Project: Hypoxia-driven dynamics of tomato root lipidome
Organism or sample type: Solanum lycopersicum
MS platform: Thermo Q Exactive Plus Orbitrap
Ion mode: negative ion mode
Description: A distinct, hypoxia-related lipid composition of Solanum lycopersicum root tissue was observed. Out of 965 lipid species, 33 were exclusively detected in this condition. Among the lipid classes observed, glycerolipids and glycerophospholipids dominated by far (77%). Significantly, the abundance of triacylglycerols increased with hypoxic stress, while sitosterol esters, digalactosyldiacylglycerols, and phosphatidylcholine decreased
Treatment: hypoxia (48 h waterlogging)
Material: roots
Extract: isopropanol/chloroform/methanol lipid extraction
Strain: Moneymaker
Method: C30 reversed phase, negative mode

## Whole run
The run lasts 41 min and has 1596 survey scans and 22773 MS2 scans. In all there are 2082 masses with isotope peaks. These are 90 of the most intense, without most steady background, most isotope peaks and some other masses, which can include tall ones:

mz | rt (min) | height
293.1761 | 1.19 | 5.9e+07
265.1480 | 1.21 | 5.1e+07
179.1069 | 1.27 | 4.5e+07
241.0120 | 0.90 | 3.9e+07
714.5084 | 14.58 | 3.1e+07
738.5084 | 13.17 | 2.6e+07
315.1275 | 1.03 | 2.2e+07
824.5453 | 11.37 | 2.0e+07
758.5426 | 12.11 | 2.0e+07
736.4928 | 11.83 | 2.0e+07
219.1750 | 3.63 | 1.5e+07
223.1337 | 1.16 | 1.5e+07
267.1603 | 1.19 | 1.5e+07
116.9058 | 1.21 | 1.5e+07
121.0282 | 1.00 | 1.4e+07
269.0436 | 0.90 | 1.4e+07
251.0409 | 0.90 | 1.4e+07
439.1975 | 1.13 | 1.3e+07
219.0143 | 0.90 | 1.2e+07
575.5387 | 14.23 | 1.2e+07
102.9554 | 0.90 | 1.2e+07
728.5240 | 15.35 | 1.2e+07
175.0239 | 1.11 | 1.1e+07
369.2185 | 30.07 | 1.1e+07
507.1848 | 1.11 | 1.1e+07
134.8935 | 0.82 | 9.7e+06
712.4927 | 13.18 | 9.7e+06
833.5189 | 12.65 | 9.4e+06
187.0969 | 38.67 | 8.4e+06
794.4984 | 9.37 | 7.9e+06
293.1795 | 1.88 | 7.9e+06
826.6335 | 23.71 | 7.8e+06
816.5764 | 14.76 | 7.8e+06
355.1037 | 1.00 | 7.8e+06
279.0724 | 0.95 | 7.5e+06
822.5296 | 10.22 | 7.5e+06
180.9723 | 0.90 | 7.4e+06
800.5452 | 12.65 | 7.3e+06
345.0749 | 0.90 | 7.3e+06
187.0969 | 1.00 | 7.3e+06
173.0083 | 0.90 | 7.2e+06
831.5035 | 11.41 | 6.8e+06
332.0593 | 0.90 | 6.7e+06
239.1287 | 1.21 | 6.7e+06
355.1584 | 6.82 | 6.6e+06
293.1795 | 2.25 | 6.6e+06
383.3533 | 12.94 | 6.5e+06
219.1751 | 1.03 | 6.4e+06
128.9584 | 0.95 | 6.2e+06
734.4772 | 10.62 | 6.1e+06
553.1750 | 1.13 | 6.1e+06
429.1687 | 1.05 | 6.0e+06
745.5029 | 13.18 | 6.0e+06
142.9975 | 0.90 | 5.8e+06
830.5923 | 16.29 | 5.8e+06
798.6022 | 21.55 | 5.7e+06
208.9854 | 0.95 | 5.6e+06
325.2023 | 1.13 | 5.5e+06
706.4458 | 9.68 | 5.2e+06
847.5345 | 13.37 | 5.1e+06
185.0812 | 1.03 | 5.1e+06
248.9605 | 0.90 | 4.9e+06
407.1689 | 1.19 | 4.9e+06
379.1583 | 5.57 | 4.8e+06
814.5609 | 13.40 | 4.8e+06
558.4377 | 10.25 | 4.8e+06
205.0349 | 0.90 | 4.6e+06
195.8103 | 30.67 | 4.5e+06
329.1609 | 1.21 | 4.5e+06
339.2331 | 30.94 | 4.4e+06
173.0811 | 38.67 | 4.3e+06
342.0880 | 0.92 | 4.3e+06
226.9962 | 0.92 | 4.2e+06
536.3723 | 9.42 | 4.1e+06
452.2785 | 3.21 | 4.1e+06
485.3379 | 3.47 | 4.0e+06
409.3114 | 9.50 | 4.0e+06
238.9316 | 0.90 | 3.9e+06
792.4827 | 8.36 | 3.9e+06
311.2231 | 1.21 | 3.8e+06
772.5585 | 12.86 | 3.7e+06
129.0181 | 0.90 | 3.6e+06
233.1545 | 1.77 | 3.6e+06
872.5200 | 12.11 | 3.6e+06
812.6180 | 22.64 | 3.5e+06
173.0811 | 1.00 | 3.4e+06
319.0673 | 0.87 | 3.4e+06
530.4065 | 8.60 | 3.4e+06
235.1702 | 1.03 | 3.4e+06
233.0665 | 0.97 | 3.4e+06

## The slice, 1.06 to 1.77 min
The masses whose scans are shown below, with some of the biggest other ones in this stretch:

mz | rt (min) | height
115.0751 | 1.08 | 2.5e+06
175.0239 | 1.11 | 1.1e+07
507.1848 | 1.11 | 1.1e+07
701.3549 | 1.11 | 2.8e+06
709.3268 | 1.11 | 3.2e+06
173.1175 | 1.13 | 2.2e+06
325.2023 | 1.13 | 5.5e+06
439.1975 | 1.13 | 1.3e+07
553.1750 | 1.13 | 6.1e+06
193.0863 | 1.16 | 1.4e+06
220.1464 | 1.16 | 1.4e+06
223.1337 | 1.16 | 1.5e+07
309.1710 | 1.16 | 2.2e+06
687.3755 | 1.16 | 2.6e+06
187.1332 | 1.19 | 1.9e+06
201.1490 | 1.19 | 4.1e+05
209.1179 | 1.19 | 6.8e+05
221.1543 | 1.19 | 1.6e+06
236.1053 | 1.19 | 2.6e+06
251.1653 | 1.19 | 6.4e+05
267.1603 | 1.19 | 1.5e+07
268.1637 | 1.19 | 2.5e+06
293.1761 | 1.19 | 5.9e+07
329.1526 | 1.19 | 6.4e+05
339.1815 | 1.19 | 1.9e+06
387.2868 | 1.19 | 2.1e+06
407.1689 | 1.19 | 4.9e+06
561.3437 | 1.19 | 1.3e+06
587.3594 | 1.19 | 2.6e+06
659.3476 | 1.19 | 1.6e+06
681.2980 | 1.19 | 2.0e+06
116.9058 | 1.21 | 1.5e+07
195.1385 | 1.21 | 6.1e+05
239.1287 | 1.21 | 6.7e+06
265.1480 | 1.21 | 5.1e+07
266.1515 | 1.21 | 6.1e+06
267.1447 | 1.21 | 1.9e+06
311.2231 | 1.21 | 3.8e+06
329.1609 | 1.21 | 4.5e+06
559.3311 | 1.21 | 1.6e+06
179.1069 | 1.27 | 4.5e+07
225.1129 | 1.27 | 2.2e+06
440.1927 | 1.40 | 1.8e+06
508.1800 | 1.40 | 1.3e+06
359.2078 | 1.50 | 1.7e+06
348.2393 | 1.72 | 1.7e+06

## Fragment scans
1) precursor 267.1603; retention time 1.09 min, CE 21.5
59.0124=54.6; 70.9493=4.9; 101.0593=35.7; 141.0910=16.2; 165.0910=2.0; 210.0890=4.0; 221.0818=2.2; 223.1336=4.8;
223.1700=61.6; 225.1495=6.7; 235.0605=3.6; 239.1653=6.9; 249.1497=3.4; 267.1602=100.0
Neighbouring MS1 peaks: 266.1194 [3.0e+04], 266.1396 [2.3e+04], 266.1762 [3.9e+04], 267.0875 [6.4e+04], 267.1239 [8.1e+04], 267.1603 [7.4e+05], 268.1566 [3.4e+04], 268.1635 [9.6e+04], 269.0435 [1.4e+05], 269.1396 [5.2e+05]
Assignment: Ion formula C15H23O4-; adduct and structure open.

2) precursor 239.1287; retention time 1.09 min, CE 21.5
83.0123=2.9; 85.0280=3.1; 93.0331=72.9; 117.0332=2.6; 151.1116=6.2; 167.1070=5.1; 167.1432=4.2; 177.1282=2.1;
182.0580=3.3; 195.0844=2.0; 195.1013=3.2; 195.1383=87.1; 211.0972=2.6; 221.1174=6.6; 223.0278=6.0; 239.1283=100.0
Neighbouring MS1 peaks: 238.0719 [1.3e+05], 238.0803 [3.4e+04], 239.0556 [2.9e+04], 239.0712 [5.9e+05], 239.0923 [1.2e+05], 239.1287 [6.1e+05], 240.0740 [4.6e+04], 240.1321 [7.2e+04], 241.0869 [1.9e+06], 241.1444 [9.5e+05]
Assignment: Ion C13H19O4-, likely [M-H]- of C13H20O4; structure open. A better scan would help confirm this. (p = 0.81) The spectrum may be mixed.
Assigned peaks: 239.1283: precursor; 221.1174: C13H17O3- (H2O lost); 195.1383: C12H19O2- (CO2 lost); 167.1432: C11H19O- (C2O3 lost); 167.1070: C10H15O2- (C3H4O2 lost)

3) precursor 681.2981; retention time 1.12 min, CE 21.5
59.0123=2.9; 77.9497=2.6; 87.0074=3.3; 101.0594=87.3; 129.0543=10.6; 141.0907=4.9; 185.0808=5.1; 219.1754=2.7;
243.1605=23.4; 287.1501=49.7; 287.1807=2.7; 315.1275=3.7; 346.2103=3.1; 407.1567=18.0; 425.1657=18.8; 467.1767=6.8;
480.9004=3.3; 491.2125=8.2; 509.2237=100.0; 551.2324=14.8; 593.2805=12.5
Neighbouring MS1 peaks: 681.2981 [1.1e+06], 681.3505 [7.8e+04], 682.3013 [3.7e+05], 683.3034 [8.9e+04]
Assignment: Ion C30H49O17-, likely [M+HCOO]- of C29H48O15; structure open. (p = 0.99). Class: Saccharolipids.
Ranked candidates for C29H48O15 [M+HCOO]-: CCC(C)C(=O)OC1C(CO)OC(OC2(CO)OC(COC(C)=O)C(O)C2O)C(OC(=O)C(C)CC)C1OC(=O)C(C)CC (7%); CCCCC(=O)OC1C(CO)OC(OC2(CO)OC(CO)C(OC(C)=O)C2O)C(OC(=O)CCCC)C1OC(=O)CCCC (5%); CCC(C)C(=O)OC1C(COC(C)=O)OC(OC2(CO)OC(CO)C(O)C2O)C(OC(=O)C(C)CC)C1OC(=O)C(C)CC (in silico) (3%); other (85%)
Assigned peaks: 593.2805: C27H45O14- (C3H4O3 lost); 509.2237: C22H37O13-; 491.2125: C22H35O12-; 467.1767: C19H31O13-; 425.1657: C17H29O12-; 407.1567: C17H27O11-; 287.1501: C14H23O6-; 243.1605: C13H23O4-

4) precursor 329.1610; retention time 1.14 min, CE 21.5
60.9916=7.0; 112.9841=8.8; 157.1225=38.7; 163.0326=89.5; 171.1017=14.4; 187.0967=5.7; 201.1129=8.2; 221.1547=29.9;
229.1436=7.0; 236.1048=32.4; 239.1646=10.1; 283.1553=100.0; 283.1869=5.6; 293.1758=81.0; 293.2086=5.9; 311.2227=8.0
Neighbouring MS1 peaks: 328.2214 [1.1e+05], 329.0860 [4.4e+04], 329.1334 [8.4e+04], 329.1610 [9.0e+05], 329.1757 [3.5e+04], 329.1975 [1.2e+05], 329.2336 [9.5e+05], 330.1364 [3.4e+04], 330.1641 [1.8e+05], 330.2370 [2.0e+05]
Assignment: Ion formula probably C16H25O7-. (p = 0.58) The spectrum may be mixed.
Assigned peaks: 283.1553: C15H23O5- (CH2O2 lost); 239.1646: C14H23O3- (C2H2O4 lost); 236.1048: C13H16O4-•; 229.1436: C12H21O4-; 221.1547: C14H21O2-; 201.1129: C10H17O4-; 187.0967: C9H15O4-; 171.1017: C9H15O3-; 157.1225: C9H17O2-

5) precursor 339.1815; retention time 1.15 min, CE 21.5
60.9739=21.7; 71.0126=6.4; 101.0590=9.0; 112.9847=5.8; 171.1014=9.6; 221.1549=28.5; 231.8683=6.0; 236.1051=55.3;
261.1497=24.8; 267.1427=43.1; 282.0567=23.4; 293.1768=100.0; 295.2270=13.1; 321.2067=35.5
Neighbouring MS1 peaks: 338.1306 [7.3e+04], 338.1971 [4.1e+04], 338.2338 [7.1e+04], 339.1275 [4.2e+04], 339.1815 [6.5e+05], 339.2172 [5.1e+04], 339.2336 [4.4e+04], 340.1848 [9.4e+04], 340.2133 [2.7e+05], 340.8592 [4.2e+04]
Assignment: Ion formula C18H27O6-; adduct and structure open.

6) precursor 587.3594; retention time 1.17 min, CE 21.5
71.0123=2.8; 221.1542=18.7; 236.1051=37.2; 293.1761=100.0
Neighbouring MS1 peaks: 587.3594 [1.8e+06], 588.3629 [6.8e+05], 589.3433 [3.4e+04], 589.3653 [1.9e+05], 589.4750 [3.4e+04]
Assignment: Appears at about the same time as scan 5, and together they fit one molecule, C17H26O4, as [M+HCOO]- there and [2M-H]- here. That would make the ion C34H51O8-.
Assigned peaks: 293.1761: C17H25O4-; 236.1051: C13H16O4-•; 221.1542: C14H21O2-

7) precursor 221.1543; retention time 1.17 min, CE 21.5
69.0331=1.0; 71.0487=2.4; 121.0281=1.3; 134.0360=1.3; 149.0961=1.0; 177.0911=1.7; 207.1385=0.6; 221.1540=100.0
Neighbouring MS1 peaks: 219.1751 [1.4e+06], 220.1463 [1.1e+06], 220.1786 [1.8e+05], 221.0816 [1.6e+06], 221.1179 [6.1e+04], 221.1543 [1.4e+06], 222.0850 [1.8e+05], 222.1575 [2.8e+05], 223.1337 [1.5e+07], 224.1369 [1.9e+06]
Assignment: Comes out with scan 5, which has this ion among its fragments, so it may be a piece formed before the scan. Without that clue: Ion formula probably C14H21O2-. A better scan would help confirm this. The spectrum may be mixed.

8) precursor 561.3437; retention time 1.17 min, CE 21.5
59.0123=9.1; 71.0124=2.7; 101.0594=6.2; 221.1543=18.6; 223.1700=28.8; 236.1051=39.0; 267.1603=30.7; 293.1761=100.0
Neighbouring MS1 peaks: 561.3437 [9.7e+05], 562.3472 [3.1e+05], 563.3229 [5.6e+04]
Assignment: Ion formula probably C32H49O8-. (p = 0.57).
Assigned peaks: 293.1761: C17H25O4-; 267.1603: C15H23O4-; 236.1051: C13H16O4-•; 223.1700: C14H23O2-; 221.1543: C14H21O2-

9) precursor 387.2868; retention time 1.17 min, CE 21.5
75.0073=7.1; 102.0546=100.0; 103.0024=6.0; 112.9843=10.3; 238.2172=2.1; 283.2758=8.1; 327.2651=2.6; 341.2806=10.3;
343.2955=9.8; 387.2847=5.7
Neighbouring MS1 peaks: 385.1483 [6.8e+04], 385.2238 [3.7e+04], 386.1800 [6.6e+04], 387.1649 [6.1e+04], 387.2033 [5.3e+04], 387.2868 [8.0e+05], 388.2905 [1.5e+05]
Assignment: Ion formula probably C20H39N2O5-.

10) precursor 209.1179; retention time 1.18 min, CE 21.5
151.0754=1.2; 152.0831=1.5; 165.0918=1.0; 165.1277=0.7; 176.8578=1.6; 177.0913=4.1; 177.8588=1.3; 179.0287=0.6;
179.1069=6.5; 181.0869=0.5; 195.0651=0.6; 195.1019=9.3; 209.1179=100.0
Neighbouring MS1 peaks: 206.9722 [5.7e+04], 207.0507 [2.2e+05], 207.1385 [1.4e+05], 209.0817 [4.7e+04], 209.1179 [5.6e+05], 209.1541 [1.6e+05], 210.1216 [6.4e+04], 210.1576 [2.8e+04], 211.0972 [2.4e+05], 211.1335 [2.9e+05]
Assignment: Mass differences fit CH2O to 179.1069, CH4O to 177.0913. No confident formula. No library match.

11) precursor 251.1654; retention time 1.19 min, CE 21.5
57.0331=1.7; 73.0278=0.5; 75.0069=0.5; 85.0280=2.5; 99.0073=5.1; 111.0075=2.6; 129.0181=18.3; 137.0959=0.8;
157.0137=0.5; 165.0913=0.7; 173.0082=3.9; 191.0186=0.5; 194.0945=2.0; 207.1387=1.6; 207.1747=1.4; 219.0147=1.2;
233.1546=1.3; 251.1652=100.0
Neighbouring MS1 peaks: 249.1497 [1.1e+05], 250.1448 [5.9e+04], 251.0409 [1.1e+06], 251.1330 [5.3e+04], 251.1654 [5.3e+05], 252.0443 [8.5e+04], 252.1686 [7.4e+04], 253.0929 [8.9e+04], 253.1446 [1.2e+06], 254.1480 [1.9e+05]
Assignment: Ion formula probably C15H23O3-. The spectrum may be mixed.

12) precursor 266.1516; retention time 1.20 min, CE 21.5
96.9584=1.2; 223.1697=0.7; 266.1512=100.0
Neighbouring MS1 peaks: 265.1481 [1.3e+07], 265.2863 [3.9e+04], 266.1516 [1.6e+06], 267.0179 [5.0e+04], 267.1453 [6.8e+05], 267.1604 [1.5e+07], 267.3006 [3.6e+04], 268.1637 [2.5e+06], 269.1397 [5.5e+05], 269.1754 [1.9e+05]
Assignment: Ion formula C12H25O4S-; adduct and structure open. What was isolated is the M+1 isotope of that ion.

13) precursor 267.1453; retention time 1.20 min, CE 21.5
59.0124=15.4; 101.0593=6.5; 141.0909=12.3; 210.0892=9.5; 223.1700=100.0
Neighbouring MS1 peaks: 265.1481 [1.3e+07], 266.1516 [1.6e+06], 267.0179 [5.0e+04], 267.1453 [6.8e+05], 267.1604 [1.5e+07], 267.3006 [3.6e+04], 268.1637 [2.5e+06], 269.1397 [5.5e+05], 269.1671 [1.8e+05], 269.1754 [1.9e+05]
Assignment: Ion formula C12H25O4S-; adduct and structure open. What was isolated is the M+2 isotope of that ion. The spectrum may be mixed.

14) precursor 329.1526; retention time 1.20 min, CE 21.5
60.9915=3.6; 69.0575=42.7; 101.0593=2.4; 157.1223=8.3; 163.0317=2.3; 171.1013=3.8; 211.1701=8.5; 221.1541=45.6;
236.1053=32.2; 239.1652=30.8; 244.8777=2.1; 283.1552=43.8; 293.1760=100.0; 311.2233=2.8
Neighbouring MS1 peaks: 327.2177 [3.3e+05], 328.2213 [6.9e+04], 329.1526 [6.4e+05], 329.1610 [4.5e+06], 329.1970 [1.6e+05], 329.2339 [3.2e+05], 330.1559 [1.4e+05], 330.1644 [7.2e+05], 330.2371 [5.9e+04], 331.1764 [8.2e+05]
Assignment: Elutes with scan 5, and together they fit one molecule, C17H26O4, as [M+HCOO]- there and [M+Cl]- here. So this ion is probably C17H26ClO4-.
Assigned peaks: 293.1760: C17H25O4- (HCl lost); 239.1652: C14H23O3- (C3H3ClO lost); 221.1541: C14H21O2-; 211.1701: C13H23O2-

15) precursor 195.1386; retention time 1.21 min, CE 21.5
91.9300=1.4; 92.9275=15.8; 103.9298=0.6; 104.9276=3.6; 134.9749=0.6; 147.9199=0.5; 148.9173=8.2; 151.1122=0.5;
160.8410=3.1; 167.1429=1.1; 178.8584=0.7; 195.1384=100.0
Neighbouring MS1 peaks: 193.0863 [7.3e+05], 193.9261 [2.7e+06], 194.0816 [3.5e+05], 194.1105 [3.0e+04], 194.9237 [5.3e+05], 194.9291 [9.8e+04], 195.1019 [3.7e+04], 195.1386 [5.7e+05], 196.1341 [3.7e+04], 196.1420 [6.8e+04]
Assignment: Reads as inorganic or metal-containing ion. (p = 0.80) The spectrum may be mixed.

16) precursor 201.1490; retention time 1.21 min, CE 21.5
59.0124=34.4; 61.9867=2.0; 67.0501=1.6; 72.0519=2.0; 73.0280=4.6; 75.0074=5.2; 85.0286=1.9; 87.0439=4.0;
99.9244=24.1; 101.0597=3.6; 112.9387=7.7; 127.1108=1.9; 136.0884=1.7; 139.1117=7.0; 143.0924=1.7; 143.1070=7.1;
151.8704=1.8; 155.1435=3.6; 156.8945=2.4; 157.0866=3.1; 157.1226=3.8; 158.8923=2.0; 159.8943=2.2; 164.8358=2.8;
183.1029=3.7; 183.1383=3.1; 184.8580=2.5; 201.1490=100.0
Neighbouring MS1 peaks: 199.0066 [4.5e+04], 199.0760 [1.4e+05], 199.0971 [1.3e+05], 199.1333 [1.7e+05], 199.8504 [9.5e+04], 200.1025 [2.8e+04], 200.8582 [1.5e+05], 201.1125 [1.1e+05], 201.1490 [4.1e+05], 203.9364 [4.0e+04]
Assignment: Ion formula probably C11H21O3-.

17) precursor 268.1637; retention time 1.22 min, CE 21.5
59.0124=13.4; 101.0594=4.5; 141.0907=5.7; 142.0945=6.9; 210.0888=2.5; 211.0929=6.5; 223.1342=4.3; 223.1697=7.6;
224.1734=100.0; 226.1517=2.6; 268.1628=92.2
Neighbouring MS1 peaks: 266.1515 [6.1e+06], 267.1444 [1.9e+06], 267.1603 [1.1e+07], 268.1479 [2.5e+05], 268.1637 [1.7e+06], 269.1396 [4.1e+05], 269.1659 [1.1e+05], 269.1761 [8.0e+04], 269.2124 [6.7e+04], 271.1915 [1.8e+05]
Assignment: Ion formula C15H23O4-; adduct and structure open. What was isolated is the M+1 isotope of that ion.

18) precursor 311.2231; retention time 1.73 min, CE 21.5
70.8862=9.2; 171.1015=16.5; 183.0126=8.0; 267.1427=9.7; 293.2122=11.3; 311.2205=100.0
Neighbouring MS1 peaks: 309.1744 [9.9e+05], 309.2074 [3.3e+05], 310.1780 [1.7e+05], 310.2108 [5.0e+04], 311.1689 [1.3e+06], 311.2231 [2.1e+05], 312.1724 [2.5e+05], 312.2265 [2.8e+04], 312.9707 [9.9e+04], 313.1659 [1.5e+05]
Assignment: Ion formula C18H31O4-; adduct and structure open. The spectrum may be mixed.

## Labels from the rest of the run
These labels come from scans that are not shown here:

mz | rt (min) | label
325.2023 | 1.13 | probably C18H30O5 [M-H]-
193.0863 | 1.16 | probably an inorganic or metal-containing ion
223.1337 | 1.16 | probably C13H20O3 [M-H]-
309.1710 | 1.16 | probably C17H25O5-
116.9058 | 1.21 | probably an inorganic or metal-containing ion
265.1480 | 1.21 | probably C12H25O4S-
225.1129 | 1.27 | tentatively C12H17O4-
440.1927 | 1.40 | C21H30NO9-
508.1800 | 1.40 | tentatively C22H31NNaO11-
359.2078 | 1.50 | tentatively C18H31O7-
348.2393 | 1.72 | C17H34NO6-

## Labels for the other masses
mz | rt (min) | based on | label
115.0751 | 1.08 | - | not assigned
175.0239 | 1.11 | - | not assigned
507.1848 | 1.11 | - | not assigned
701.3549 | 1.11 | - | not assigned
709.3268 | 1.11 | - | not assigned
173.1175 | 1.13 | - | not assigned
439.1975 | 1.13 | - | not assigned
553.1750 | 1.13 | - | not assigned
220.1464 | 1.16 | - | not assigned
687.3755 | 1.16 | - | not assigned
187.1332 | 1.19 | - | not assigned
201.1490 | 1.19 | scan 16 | tentatively C11H21O3-
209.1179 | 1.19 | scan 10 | not assigned
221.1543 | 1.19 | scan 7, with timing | C14H21O2-, probably an in-source fragment of the molecule that gives 561.3437 (tentatively C32H49O8-)
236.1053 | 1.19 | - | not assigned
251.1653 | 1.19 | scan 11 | tentatively C15H23O3- (the spectrum may be mixed)
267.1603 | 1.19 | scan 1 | probably C15H23O4-
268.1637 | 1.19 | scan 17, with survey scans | probably an isotope peak of 267.1603
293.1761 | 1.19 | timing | probably [M-H]- of the molecule that gives 329.1526 (C17H26O4)
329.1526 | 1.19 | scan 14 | probably C17H26O4 [M+Cl]- (the spectrum may be mixed)
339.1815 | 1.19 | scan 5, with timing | probably [M+HCOO]- of the molecule that gives 329.1526 (C17H26O4)
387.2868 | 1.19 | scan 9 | tentatively C20H39N2O5-
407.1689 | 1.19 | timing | probably [M+CF3COO]- of the molecule that gives 329.1526 (C17H26O4)
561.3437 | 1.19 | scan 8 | tentatively C32H49O8-
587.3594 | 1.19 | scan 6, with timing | probably [2M-H]- of the molecule that gives 329.1526 (C17H26O4)
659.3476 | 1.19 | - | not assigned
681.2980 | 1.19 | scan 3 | probably C29H48O15 [M+HCOO]-
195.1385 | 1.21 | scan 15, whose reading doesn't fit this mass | not assigned
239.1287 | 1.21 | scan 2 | probably C13H20O4 [M-H]- (the spectrum may be mixed)
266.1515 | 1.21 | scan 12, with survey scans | probably an isotope peak of 265.1480
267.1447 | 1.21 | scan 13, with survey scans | probably an isotope peak of 265.1480
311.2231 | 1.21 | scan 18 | probably C18H31O4- (the spectrum may be mixed)
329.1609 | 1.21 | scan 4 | tentatively C16H25O7- (the spectrum may be mixed)
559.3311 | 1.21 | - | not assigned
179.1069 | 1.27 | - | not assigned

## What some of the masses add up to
- At 1.19 min, 5 masses probably come from one molecule, C17H26O4: 329.1526 [M+Cl]-, 293.1761 [M-H]-, 339.1815 [M+HCOO]-, 407.1689 [M+CF3COO]- and 587.3594 [2M-H]-.